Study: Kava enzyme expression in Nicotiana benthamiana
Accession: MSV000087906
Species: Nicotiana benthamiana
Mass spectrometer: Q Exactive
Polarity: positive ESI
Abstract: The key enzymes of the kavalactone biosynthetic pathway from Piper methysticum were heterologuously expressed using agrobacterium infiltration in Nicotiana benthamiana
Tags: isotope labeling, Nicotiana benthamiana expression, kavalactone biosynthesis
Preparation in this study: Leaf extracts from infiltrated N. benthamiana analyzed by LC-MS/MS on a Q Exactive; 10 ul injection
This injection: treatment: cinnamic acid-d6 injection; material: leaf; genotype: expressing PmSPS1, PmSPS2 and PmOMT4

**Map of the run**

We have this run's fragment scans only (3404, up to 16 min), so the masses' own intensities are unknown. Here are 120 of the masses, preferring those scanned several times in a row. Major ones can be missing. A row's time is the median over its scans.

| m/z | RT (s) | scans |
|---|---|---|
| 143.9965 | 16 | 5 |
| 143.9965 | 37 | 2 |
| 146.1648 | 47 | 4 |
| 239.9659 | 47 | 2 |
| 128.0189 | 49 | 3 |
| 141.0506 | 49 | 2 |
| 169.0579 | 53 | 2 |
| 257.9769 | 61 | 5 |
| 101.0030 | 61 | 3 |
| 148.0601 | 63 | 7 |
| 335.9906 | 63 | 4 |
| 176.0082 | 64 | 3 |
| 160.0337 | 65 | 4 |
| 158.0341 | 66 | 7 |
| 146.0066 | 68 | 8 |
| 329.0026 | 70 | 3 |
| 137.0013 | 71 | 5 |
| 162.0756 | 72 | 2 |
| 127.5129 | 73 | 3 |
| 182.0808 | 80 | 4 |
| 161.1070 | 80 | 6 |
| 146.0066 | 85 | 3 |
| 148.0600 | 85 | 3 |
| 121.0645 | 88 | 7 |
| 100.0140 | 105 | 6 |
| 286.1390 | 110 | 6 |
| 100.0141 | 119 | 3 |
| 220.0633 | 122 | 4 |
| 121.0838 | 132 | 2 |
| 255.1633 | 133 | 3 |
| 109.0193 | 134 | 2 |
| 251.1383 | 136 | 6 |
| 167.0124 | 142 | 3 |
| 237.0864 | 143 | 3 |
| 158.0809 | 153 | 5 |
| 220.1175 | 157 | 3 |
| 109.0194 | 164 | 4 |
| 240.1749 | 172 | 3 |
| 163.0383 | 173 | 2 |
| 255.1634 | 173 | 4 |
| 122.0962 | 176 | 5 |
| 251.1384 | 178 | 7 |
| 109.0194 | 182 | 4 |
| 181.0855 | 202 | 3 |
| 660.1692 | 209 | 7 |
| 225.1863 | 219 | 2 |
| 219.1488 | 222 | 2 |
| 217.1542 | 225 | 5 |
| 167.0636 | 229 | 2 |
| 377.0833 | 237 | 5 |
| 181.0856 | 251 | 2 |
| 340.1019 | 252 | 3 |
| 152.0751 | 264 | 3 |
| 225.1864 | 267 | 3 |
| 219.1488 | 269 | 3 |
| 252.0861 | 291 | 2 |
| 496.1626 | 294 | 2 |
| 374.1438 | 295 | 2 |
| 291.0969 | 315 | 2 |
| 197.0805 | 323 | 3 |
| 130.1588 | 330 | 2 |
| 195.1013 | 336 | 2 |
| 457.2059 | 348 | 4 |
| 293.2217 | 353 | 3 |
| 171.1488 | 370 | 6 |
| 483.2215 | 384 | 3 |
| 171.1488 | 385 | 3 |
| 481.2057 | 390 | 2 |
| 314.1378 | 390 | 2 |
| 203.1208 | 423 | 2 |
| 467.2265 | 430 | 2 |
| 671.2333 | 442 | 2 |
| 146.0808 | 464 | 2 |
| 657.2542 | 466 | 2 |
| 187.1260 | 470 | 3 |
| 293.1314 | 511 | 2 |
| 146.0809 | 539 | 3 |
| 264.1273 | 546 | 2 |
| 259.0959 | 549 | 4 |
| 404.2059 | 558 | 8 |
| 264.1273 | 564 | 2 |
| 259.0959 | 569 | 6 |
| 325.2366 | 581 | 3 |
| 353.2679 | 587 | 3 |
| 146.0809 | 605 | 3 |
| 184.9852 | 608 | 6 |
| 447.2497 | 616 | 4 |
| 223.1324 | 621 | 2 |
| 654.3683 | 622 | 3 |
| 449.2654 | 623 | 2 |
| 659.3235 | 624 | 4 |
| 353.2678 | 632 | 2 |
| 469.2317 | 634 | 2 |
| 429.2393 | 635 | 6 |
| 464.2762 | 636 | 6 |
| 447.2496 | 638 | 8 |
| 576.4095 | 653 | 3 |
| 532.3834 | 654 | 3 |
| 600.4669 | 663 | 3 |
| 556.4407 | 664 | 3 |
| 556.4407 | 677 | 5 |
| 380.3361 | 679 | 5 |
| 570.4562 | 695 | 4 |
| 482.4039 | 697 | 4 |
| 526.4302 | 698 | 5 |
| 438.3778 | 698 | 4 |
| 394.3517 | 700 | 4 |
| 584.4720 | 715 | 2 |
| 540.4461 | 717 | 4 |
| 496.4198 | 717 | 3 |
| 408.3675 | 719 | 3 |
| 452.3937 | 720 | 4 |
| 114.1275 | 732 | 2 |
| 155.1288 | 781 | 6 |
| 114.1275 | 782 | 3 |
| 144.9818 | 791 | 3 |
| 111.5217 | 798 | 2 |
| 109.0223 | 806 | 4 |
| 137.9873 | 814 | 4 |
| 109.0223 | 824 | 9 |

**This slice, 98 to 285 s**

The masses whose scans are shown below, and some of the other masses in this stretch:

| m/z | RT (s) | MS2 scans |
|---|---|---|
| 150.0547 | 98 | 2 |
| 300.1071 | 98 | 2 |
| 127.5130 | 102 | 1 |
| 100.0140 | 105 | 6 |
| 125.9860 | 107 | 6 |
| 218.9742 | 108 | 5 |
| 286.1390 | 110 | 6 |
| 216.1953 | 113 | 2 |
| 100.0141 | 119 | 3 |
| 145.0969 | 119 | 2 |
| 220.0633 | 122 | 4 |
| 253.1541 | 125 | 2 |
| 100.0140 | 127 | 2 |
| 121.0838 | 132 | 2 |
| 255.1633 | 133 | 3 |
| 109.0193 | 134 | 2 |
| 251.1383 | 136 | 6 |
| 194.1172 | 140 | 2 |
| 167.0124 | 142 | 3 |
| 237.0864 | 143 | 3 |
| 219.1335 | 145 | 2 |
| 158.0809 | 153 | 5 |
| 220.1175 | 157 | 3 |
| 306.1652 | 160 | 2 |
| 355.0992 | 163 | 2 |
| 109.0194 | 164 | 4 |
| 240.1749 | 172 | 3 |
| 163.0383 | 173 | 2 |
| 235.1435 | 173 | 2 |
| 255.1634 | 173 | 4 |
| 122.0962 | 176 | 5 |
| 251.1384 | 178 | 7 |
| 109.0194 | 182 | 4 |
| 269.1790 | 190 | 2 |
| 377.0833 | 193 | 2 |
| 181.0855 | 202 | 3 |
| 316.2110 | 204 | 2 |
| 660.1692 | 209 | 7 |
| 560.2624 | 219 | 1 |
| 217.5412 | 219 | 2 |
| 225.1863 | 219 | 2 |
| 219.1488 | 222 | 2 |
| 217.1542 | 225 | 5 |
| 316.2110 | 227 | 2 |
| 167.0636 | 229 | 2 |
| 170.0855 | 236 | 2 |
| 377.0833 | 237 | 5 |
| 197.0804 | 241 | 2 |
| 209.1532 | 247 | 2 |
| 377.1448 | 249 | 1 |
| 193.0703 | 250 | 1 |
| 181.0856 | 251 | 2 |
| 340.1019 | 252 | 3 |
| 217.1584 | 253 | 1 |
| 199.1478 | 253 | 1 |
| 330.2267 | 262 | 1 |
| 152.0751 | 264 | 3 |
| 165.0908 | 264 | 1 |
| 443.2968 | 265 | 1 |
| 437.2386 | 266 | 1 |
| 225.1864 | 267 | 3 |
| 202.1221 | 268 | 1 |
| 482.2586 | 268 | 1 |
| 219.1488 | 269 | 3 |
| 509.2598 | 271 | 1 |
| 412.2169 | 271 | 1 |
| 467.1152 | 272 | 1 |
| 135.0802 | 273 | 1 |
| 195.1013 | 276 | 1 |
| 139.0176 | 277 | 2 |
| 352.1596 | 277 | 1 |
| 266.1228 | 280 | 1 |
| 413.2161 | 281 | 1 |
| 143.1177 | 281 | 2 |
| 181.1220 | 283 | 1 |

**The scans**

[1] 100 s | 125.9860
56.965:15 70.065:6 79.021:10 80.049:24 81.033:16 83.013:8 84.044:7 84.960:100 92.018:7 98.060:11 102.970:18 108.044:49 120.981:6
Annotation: No formula scored well. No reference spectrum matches.

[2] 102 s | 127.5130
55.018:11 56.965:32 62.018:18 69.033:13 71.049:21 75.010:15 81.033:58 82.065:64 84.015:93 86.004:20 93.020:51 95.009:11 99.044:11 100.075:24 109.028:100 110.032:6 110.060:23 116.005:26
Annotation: No formula scored well. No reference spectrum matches.

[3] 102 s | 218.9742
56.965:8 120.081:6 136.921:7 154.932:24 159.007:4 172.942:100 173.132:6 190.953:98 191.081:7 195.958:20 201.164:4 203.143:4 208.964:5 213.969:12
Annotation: Likely inorganic or metal-containing ion. (p = 0.80)

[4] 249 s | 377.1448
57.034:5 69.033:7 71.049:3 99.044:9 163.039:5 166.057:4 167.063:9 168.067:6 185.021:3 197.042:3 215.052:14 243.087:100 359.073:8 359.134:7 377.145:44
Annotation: [M+H]+ of C17H20N4O6. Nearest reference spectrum Riboflavin, Cc1cc2nc3c(=O)[nH]c(=O)nc-3n(CC(O)C(O)C(O)CO)c2cc1C; the fit is partial, so an isomer is as likely.
Fragment ions: m/z 57.034 C3H5O+; m/z 69.033 C4H5O+; m/z 71.049 C4H7O+; m/z 99.044 C5H7O2+; m/z 243.087 C12H11N4O2+; m/z 359.134 C17H19N4O5+ loss of H2O; m/z 377.145 C17H21N4O6+ precursor

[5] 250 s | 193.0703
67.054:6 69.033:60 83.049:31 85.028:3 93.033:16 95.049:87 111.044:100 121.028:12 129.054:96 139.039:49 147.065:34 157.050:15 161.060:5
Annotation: Neutral formula C7H12O6 ([M+H]+); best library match Quinic acid, SMILES O=C(O)C1(O)CC(O)C(O)C(O)C1. Regioisomers cannot be ruled out by MS2.
Fragment ions: m/z 67.054 C5H7+; m/z 69.033 C4H5O+; m/z 83.049 C5H7O+; m/z 85.028 C4H5O2+; m/z 93.033 C6H5O+; m/z 95.049 C6H7O+; m/z 111.044 C6H7O2+; m/z 121.028 C7H5O2+; m/z 129.054 C6H9O3+ loss of CH2O2 + H2O; m/z 139.039 C7H7O3+ loss of 3 H2O; m/z 147.065 C6H11O4+ loss of CH2O2; m/z 157.050 C7H9O4+ loss of 2 H2O

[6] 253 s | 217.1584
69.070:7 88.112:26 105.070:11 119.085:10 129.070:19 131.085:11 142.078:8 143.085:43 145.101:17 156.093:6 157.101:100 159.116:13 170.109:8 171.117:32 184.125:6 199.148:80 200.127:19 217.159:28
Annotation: Ion formula C15H21O+; adduct and structure open. (p = 1.00).
Fragment ions: m/z 69.070 C5H9+; m/z 105.070 C8H9+; m/z 119.085 C9H11+ loss of C6H10O; m/z 129.070 C10H9+ loss of C5H12O; m/z 131.085 C10H11+ loss of C5H10O; m/z 143.085 C11H11+ loss of C4H10O; m/z 145.101 C11H13+ loss of C4H8O; m/z 157.101 C12H13+ loss of C3H8O; m/z 159.116 C12H15+ loss of C3H6O; m/z 171.117 C13H15+ loss of C2H6O; m/z 199.148 C15H19+ loss of H2O; m/z 217.159 C15H21O+ precursor

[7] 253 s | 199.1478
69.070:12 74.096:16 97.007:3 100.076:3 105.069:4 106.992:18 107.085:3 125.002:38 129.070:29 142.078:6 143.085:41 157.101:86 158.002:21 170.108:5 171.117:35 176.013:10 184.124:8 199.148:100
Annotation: Ion formula C15H19+; adduct and structure open. (p = 0.99).
Fragment ions: m/z 69.070 C5H9+; m/z 105.069 C8H9+ loss of C7H10; m/z 107.085 C8H11+ loss of C7H8; m/z 129.070 C10H9+ loss of C5H10; m/z 143.085 C11H11+ loss of C4H8; m/z 157.101 C12H13+ loss of C3H6; m/z 171.117 C13H15+ loss of C2H4; m/z 199.148 C15H19+ precursor

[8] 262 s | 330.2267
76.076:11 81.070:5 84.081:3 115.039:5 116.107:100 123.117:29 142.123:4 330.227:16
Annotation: Likely formula C17H31NO5 ([M+H]+, ion C17H32NO5+). (p = 0.97). Class: Fatty Acyls.
Fragment ions: m/z 76.076 C3H10NO+; m/z 81.070 C6H9+; m/z 115.039 C5H7O3+; m/z 116.107 C6H14NO+; m/z 123.117 C9H15+; m/z 330.227 C17H32NO5+ precursor
Candidates for C17H31NO5 [M+H]+, with the chance of each: COCCN1C(C)(C)CC(OC(=O)CCCC(=O)O)CC1(C)C (in silico) 0.09; COCCN1C(C)(C)CC(OC(=O)CCC(=O)OC)CC1(C)C (in silico) 0.06; none of these 0.85

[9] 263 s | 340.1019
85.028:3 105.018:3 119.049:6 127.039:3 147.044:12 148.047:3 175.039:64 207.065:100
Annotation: Ion formula C15H18NO8+; adduct and structure open. (p = 1.00).
Fragment ions: m/z 119.049 C8H7O+; m/z 147.044 C9H7O2+; m/z 175.039 C10H7O3+; m/z 207.065 C11H11O4+

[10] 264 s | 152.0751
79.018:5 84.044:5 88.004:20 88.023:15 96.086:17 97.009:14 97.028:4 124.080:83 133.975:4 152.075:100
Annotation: Neutral losses: CO to 124.080. No formula scored well. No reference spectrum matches.

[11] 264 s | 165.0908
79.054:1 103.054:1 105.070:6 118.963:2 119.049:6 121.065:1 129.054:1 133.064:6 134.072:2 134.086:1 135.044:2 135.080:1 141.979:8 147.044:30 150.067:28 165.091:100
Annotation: Ion formula C10H13O2+; adduct and structure open. (p = 1.00).
Fragment ions: m/z 105.070 C8H9+ loss of C2H4O2; m/z 119.049 C8H7O+ loss of C2H6O; m/z 133.064 C9H9O+ loss of CH4O; m/z 135.044 C8H7O2+ loss of C2H6; m/z 150.067 C9H10O2+•; m/z 165.091 C10H13O2+ precursor
Candidates, with the chance of each: 3,4-Dimethoxyphenethyl alcohol, COc1ccc(CCO)cc1OC as [M+H-H2O]+ 0.07; 1-(3,4-dimethoxyphenyl)ethanol, COc1ccc(C(C)O)cc1OC as [M+H-H2O]+ 0.07; 3,4-Dimethoxystyrene, C=Cc1ccc(OC)c(OC)c1 as [M+H]+ 0.05; none of these 0.81

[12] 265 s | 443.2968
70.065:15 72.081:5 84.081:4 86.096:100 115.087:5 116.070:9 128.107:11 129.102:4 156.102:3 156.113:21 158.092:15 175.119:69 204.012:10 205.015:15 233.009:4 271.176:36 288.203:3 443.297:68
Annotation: Likely formula C20H38N6O5 ([M+H]+, ion C20H39N6O5+). (p = 0.97).
Fragment ions: m/z 70.065 C4H8N+; m/z 72.081 C4H10N+; m/z 84.081 C5H10N+; m/z 86.096 C5H12N+; m/z 115.087 C5H11N2O+; m/z 116.070 C5H10NO2+; m/z 128.107 C7H14NO+; m/z 129.102 C6H13N2O+; m/z 156.113 C7H14N3O+; m/z 158.092 C6H12N3O2+; m/z 175.119 C6H15N4O2+; m/z 271.176 C12H23N4O3+; m/z 443.297 C20H39N6O5+ precursor

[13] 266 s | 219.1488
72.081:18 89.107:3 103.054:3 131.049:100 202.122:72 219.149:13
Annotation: Ion formula C13H19N2O+; adduct and structure open. Possibly formed in the source. (p = 1.00).
Fragment ions: m/z 72.081 C4H10N+; m/z 131.049 C9H7O+ loss of C4H12N2; m/z 202.122 C13H16NO+ loss of NH3; m/z 219.149 C13H19N2O+ precursor

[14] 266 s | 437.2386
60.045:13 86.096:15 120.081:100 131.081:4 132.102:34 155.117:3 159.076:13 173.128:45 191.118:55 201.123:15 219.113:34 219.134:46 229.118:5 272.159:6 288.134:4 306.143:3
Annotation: Likely formula C21H32N4O6 ([M+H]+, ion C21H33N4O6+). (p = 1.00). Class: Polypeptides.
Fragment ions: m/z 60.045 C2H6NO+; m/z 86.096 C5H12N+; m/z 120.081 C8H10N+; m/z 131.081 C5H11N2O2+; m/z 132.102 C6H14NO2+; m/z 159.076 C6H11N2O3+; m/z 173.128 C8H17N2O2+; m/z 191.118 C11H15N2O+; m/z 201.123 C9H17N2O3+; m/z 219.113 C12H15N2O2+; m/z 219.134 C9H19N2O4+; m/z 229.118 C10H17N2O4+; m/z 272.159 C12H22N3O4+

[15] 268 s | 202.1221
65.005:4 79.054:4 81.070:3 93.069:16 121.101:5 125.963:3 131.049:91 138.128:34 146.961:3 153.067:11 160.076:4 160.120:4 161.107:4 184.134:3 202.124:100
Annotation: Ranked ion formulas (unconfirmed): C13H16NO+ 0.79. Top candidate: [M+H]+ of C13H15NO. If C13H16NO+: fragment formulas: 160.076 C10H10NO+, 131.049 C9H7O+, 121.101 C9H13+, 93.069 C7H9+, 79.054 C6H7+. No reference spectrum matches.

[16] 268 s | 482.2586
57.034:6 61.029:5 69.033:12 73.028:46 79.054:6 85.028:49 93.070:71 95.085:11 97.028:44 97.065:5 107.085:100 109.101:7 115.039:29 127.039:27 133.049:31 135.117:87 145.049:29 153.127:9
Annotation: Likely formula C21H36O11 ([M+NH4]+, ion C21H40NO11+). (p = 1.00).
Fragment ions: m/z 57.034 C3H5O+; m/z 61.029 C2H5O2+; m/z 69.033 C4H5O+; m/z 73.028 C3H5O2+; m/z 79.054 C6H7+; m/z 85.028 C4H5O2+; m/z 93.070 C7H9+; m/z 95.085 C7H11+; m/z 97.028 C5H5O2+; m/z 97.065 C6H9O+; m/z 107.085 C8H11+; m/z 109.101 C8H13+; m/z 115.039 C5H7O3+; m/z 127.039 C6H7O3+; m/z 133.049 C5H9O4+; m/z 135.117 C10H15+; m/z 145.049 C6H9O4+; m/z 153.127 C10H17O+

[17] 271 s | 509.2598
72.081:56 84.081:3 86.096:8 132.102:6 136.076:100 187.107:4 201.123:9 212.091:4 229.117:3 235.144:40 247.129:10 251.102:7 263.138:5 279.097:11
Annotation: Likely formula C24H36N4O8 ([M+H]+, ion C24H37N4O8+). (p = 0.96).
Fragment ions: m/z 72.081 C4H10N+; m/z 86.096 C5H12N+; m/z 132.102 C6H14NO2+; m/z 136.076 C8H10NO+; m/z 201.123 C9H17N2O3+; m/z 235.144 C13H19N2O2+; m/z 247.129 C10H19N2O5+; m/z 251.102 C12H15N2O4+; m/z 263.138 C14H19N2O3+; m/z 279.097 C13H15N2O5+
Candidates for C24H36N4O8 [M+H]+, with the chance of each: CC(C)C(NC(=O)C(N)Cc1ccc(O)cc1)C(=O)NC(C(=O)NC(CCC(=O)O)C(=O)O)C(C)C (in silico) 0.08; CC(C)C(N)C(=O)NC(Cc1ccc(O)cc1)C(=O)NC(C(=O)NC(CCC(=O)O)C(=O)O)C(C)C (in silico) 0.04; none of these 0.88

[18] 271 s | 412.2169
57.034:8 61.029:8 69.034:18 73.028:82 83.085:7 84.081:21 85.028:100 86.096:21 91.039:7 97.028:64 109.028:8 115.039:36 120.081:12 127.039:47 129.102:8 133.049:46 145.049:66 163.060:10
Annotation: Ion formula C17H34NO10+; adduct and structure open. (p = 1.00).
Fragment ions: m/z 57.034 C3H5O+; m/z 61.029 C2H5O2+; m/z 69.034 C4H5O+; m/z 73.028 C3H5O2+; m/z 83.085 C6H11+; m/z 85.028 C4H5O2+; m/z 91.039 C3H7O3+; m/z 97.028 C5H5O2+; m/z 109.028 C6H5O2+; m/z 115.039 C5H7O3+; m/z 127.039 C6H7O3+; m/z 133.049 C5H9O4+; m/z 145.049 C6H9O4+; m/z 163.060 C6H11O5+

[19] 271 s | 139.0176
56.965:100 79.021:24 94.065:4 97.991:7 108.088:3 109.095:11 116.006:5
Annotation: Probably not a sample metabolite as such: calcium adduct ion, CaC4H7N2O+. This scan alone may not settle the call. (p = 0.91)

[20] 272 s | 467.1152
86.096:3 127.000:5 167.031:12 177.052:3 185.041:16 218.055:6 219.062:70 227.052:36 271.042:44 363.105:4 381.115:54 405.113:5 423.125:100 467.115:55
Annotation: Likely formula C19H24O12 ([M+Na]+, ion C19H24NaO12+). (p = 0.96). Class: Organooxygen compounds.
Fragment ions: m/z 127.000 C3H4NaO4+; m/z 167.031 C6H8NaO4+; m/z 185.041 C6H10NaO5+; m/z 219.062 C10H12NaO4+; m/z 227.052 C8H12NaO6+; m/z 271.042 C9H12NaO8+; m/z 381.115 C16H22NaO9+ loss of C3H2O3; m/z 423.125 C18H24NaO10+ loss of CO2; m/z 467.115 C19H24NaO12+ precursor

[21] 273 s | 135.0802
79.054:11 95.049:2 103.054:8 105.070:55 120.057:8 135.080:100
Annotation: Ion formula C9H11O+; adduct and structure open. (p = 1.00).
Fragment ions: m/z 79.054 C6H7+ loss of C3H4O; m/z 103.054 C8H7+ loss of CH4O; m/z 105.070 C8H9+ loss of CH2O; m/z 120.057 C8H8O+•; m/z 135.080 C9H11O+ precursor

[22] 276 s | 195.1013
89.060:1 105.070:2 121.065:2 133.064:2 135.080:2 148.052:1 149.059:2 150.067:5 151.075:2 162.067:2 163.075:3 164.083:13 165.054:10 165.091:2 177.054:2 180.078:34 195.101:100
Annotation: Ion formula C11H15O3+; adduct and structure open. (p = 1.00).
Fragment ions: m/z 105.070 C8H9+ loss of C3H6O3; m/z 121.065 C8H9O+ loss of C3H6O2; m/z 133.064 C9H9O+ loss of C2H6O2; m/z 135.080 C9H11O+ loss of C2H4O2; m/z 149.059 C9H9O2+ loss of C2H6O; m/z 150.067 C9H10O2+•; m/z 151.075 C9H11O2+ loss of C2H4O; m/z 163.075 C10H11O2+ loss of CH4O; m/z 164.083 C10H12O2+•; m/z 165.054 C9H9O3+ loss of C2H6; m/z 165.091 C10H13O2+ loss of CH2O; m/z 180.078 C10H12O3+•; m/z 195.101 C11H15O3+ precursor

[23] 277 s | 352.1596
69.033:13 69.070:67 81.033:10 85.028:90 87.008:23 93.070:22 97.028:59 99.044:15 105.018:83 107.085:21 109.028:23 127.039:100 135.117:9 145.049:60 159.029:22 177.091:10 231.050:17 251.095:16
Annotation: Likely formula C14H22O9 ([M+NH4]+, ion C14H26NO9+). (p = 0.97).
Fragment ions: m/z 69.033 C4H5O+; m/z 69.070 C5H9+; m/z 81.033 C5H5O+; m/z 85.028 C4H5O2+; m/z 87.008 C3H3O3+; m/z 93.070 C7H9+; m/z 97.028 C5H5O2+; m/z 99.044 C5H7O2+; m/z 105.018 C3H5O4+; m/z 107.085 C8H11+; m/z 109.028 C6H5O2+; m/z 127.039 C6H7O3+; m/z 135.117 C10H15+; m/z 145.049 C6H9O4+; m/z 159.029 C6H7O5+; m/z 177.091 C11H13O2+
Candidates for C14H22O9 [M+NH4]+, with the chance of each: CC(C)=CCOC1OC(COC(=O)CC(=O)O)C(O)C(O)C1O (in silico) 0.10; C=CC(C)(C)OC1OC(COC(=O)CC(=O)O)C(O)C(O)C1O (in silico) 0.04; none of these 0.86

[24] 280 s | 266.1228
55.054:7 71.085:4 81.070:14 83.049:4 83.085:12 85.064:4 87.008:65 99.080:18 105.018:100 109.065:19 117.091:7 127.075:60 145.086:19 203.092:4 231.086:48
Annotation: Ion formula C10H20NO7+; adduct and structure open. (p = 1.00).
Fragment ions: m/z 55.054 C4H7+; m/z 81.070 C6H9+; m/z 83.085 C6H11+; m/z 85.064 C5H9O+; m/z 87.008 C3H3O3+; m/z 99.080 C6H11O+; m/z 105.018 C3H5O4+; m/z 109.065 C7H9O+; m/z 117.091 C6H13O2+; m/z 127.075 C7H11O2+; m/z 145.086 C7H13O3+; m/z 231.086 C10H15O6+ loss of H2O + NH3

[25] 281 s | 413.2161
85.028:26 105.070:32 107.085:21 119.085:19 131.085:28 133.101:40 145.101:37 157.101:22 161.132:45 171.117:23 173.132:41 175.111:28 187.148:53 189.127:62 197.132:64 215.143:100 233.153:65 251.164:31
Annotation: Ion formula C21H33O8+; adduct and structure open. (p = 0.99). Class: Prenol lipids.
Fragment ions: m/z 85.028 C4H5O2+; m/z 105.070 C8H9+; m/z 107.085 C8H11+; m/z 119.085 C9H11+; m/z 131.085 C10H11+; m/z 133.101 C10H13+; m/z 145.101 C11H13+; m/z 157.101 C12H13+; m/z 161.132 C12H17+; m/z 171.117 C13H15+; m/z 173.132 C13H17+; m/z 175.111 C12H15O+; m/z 187.148 C14H19+; m/z 189.127 C13H17O+; m/z 197.132 C15H17+; m/z 215.143 C15H19O+; m/z 233.153 C15H21O2+; m/z 251.164 C15H23O3+

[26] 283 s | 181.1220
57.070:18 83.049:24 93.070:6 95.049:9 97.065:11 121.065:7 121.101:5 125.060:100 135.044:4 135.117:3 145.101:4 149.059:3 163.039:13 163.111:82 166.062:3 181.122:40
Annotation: Ion formula C11H17O2+; adduct and structure open. (p = 1.00).
Fragment ions: m/z 57.070 C4H9+; m/z 83.049 C5H7O+ loss of C6H10O; m/z 93.070 C7H9+ loss of C4H8O2; m/z 95.049 C6H7O+ loss of C5H10O; m/z 97.065 C6H9O+ loss of C5H8O; m/z 121.065 C8H9O+ loss of C3H8O; m/z 121.101 C9H13+ loss of C2H4O2; m/z 125.060 C7H9O2+ loss of C4H8; m/z 145.101 C11H13+ loss of 2 H2O; m/z 163.111 C11H15O+ loss of H2O; m/z 181.122 C11H17O2+ precursor

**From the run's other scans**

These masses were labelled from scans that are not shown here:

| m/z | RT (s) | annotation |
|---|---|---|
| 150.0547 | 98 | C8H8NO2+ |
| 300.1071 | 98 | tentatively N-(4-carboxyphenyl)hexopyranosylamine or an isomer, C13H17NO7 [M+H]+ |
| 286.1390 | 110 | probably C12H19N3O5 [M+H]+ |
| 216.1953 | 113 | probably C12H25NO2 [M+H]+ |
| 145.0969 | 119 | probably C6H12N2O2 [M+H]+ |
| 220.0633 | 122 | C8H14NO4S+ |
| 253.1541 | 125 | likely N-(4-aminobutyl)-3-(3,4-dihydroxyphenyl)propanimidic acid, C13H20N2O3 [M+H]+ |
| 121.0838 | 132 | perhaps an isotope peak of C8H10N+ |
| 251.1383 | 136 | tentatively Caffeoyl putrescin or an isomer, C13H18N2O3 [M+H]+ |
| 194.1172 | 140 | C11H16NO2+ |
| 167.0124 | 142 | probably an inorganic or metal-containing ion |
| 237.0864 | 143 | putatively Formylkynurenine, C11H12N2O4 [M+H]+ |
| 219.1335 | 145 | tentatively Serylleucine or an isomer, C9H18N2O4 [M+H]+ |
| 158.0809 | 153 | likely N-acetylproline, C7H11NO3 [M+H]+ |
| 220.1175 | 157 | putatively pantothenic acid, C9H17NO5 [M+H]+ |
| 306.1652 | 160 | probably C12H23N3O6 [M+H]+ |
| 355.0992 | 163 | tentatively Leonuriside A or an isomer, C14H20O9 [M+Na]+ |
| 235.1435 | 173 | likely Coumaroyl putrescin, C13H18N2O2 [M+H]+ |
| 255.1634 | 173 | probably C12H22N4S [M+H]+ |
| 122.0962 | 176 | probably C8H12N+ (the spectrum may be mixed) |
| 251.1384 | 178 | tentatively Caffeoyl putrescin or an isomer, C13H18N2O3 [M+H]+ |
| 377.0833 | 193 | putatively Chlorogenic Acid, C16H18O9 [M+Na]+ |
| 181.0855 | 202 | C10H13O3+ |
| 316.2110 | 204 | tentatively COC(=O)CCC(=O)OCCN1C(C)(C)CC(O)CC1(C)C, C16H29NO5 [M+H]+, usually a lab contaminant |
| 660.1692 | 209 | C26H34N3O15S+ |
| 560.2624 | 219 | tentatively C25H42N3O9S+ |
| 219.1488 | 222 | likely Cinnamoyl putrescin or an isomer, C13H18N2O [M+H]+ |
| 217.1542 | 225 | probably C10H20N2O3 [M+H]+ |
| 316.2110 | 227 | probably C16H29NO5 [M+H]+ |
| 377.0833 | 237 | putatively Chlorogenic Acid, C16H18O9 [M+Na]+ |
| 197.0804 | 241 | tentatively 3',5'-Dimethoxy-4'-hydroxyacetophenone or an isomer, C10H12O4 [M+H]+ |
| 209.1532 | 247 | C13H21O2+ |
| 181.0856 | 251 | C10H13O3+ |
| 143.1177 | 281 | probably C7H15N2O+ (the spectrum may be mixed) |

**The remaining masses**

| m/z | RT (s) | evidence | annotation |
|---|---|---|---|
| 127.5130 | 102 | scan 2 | unknown |
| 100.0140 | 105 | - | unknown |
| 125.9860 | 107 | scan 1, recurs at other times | unknown (perhaps background, or a peak's tail) |
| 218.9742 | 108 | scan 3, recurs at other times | probably an inorganic or metal-containing ion (perhaps background, or a peak's tail) |
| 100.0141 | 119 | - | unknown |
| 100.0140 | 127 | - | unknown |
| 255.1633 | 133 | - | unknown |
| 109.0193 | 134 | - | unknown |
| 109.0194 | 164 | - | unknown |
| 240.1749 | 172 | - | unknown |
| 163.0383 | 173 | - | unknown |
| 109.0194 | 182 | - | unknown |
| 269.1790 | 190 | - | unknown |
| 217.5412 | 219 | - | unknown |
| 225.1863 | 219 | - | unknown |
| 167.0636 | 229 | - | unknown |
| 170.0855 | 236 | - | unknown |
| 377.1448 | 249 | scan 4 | tentatively Riboflavin or an isomer, C17H20N4O6 [M+H]+ |
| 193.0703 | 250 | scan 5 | putatively Quinic acid, C7H12O6 [M+H]+ |
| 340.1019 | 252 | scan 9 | C15H18NO8+ |
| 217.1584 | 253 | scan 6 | C15H21O+ |
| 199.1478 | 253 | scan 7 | C15H19+ |
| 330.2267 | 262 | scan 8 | probably C17H31NO5 [M+H]+ |
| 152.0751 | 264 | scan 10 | unknown |
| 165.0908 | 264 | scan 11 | C10H13O2+ |
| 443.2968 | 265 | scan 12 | probably C20H38N6O5 [M+H]+ |
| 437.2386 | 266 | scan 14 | probably C21H32N4O6 [M+H]+ |
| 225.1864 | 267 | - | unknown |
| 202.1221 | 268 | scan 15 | unknown |
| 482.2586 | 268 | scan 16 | probably C21H36O11 [M+NH4]+ |
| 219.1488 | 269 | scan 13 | C13H19N2O+ |
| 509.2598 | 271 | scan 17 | probably C24H36N4O8 [M+H]+ |
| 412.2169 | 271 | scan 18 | C17H34NO10+ |
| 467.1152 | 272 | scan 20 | probably C19H24O12 [M+Na]+ |
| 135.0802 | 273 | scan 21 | C9H11O+ |
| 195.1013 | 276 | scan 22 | C11H15O3+ |
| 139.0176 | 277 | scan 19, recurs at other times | probably a calcium adduct ion (perhaps background, or a peak's tail) |
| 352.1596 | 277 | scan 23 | probably C14H22O9 [M+NH4]+ |
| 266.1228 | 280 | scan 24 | C10H20NO7+ |
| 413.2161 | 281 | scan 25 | C21H33O8+ |
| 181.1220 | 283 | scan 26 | C11H17O2+ |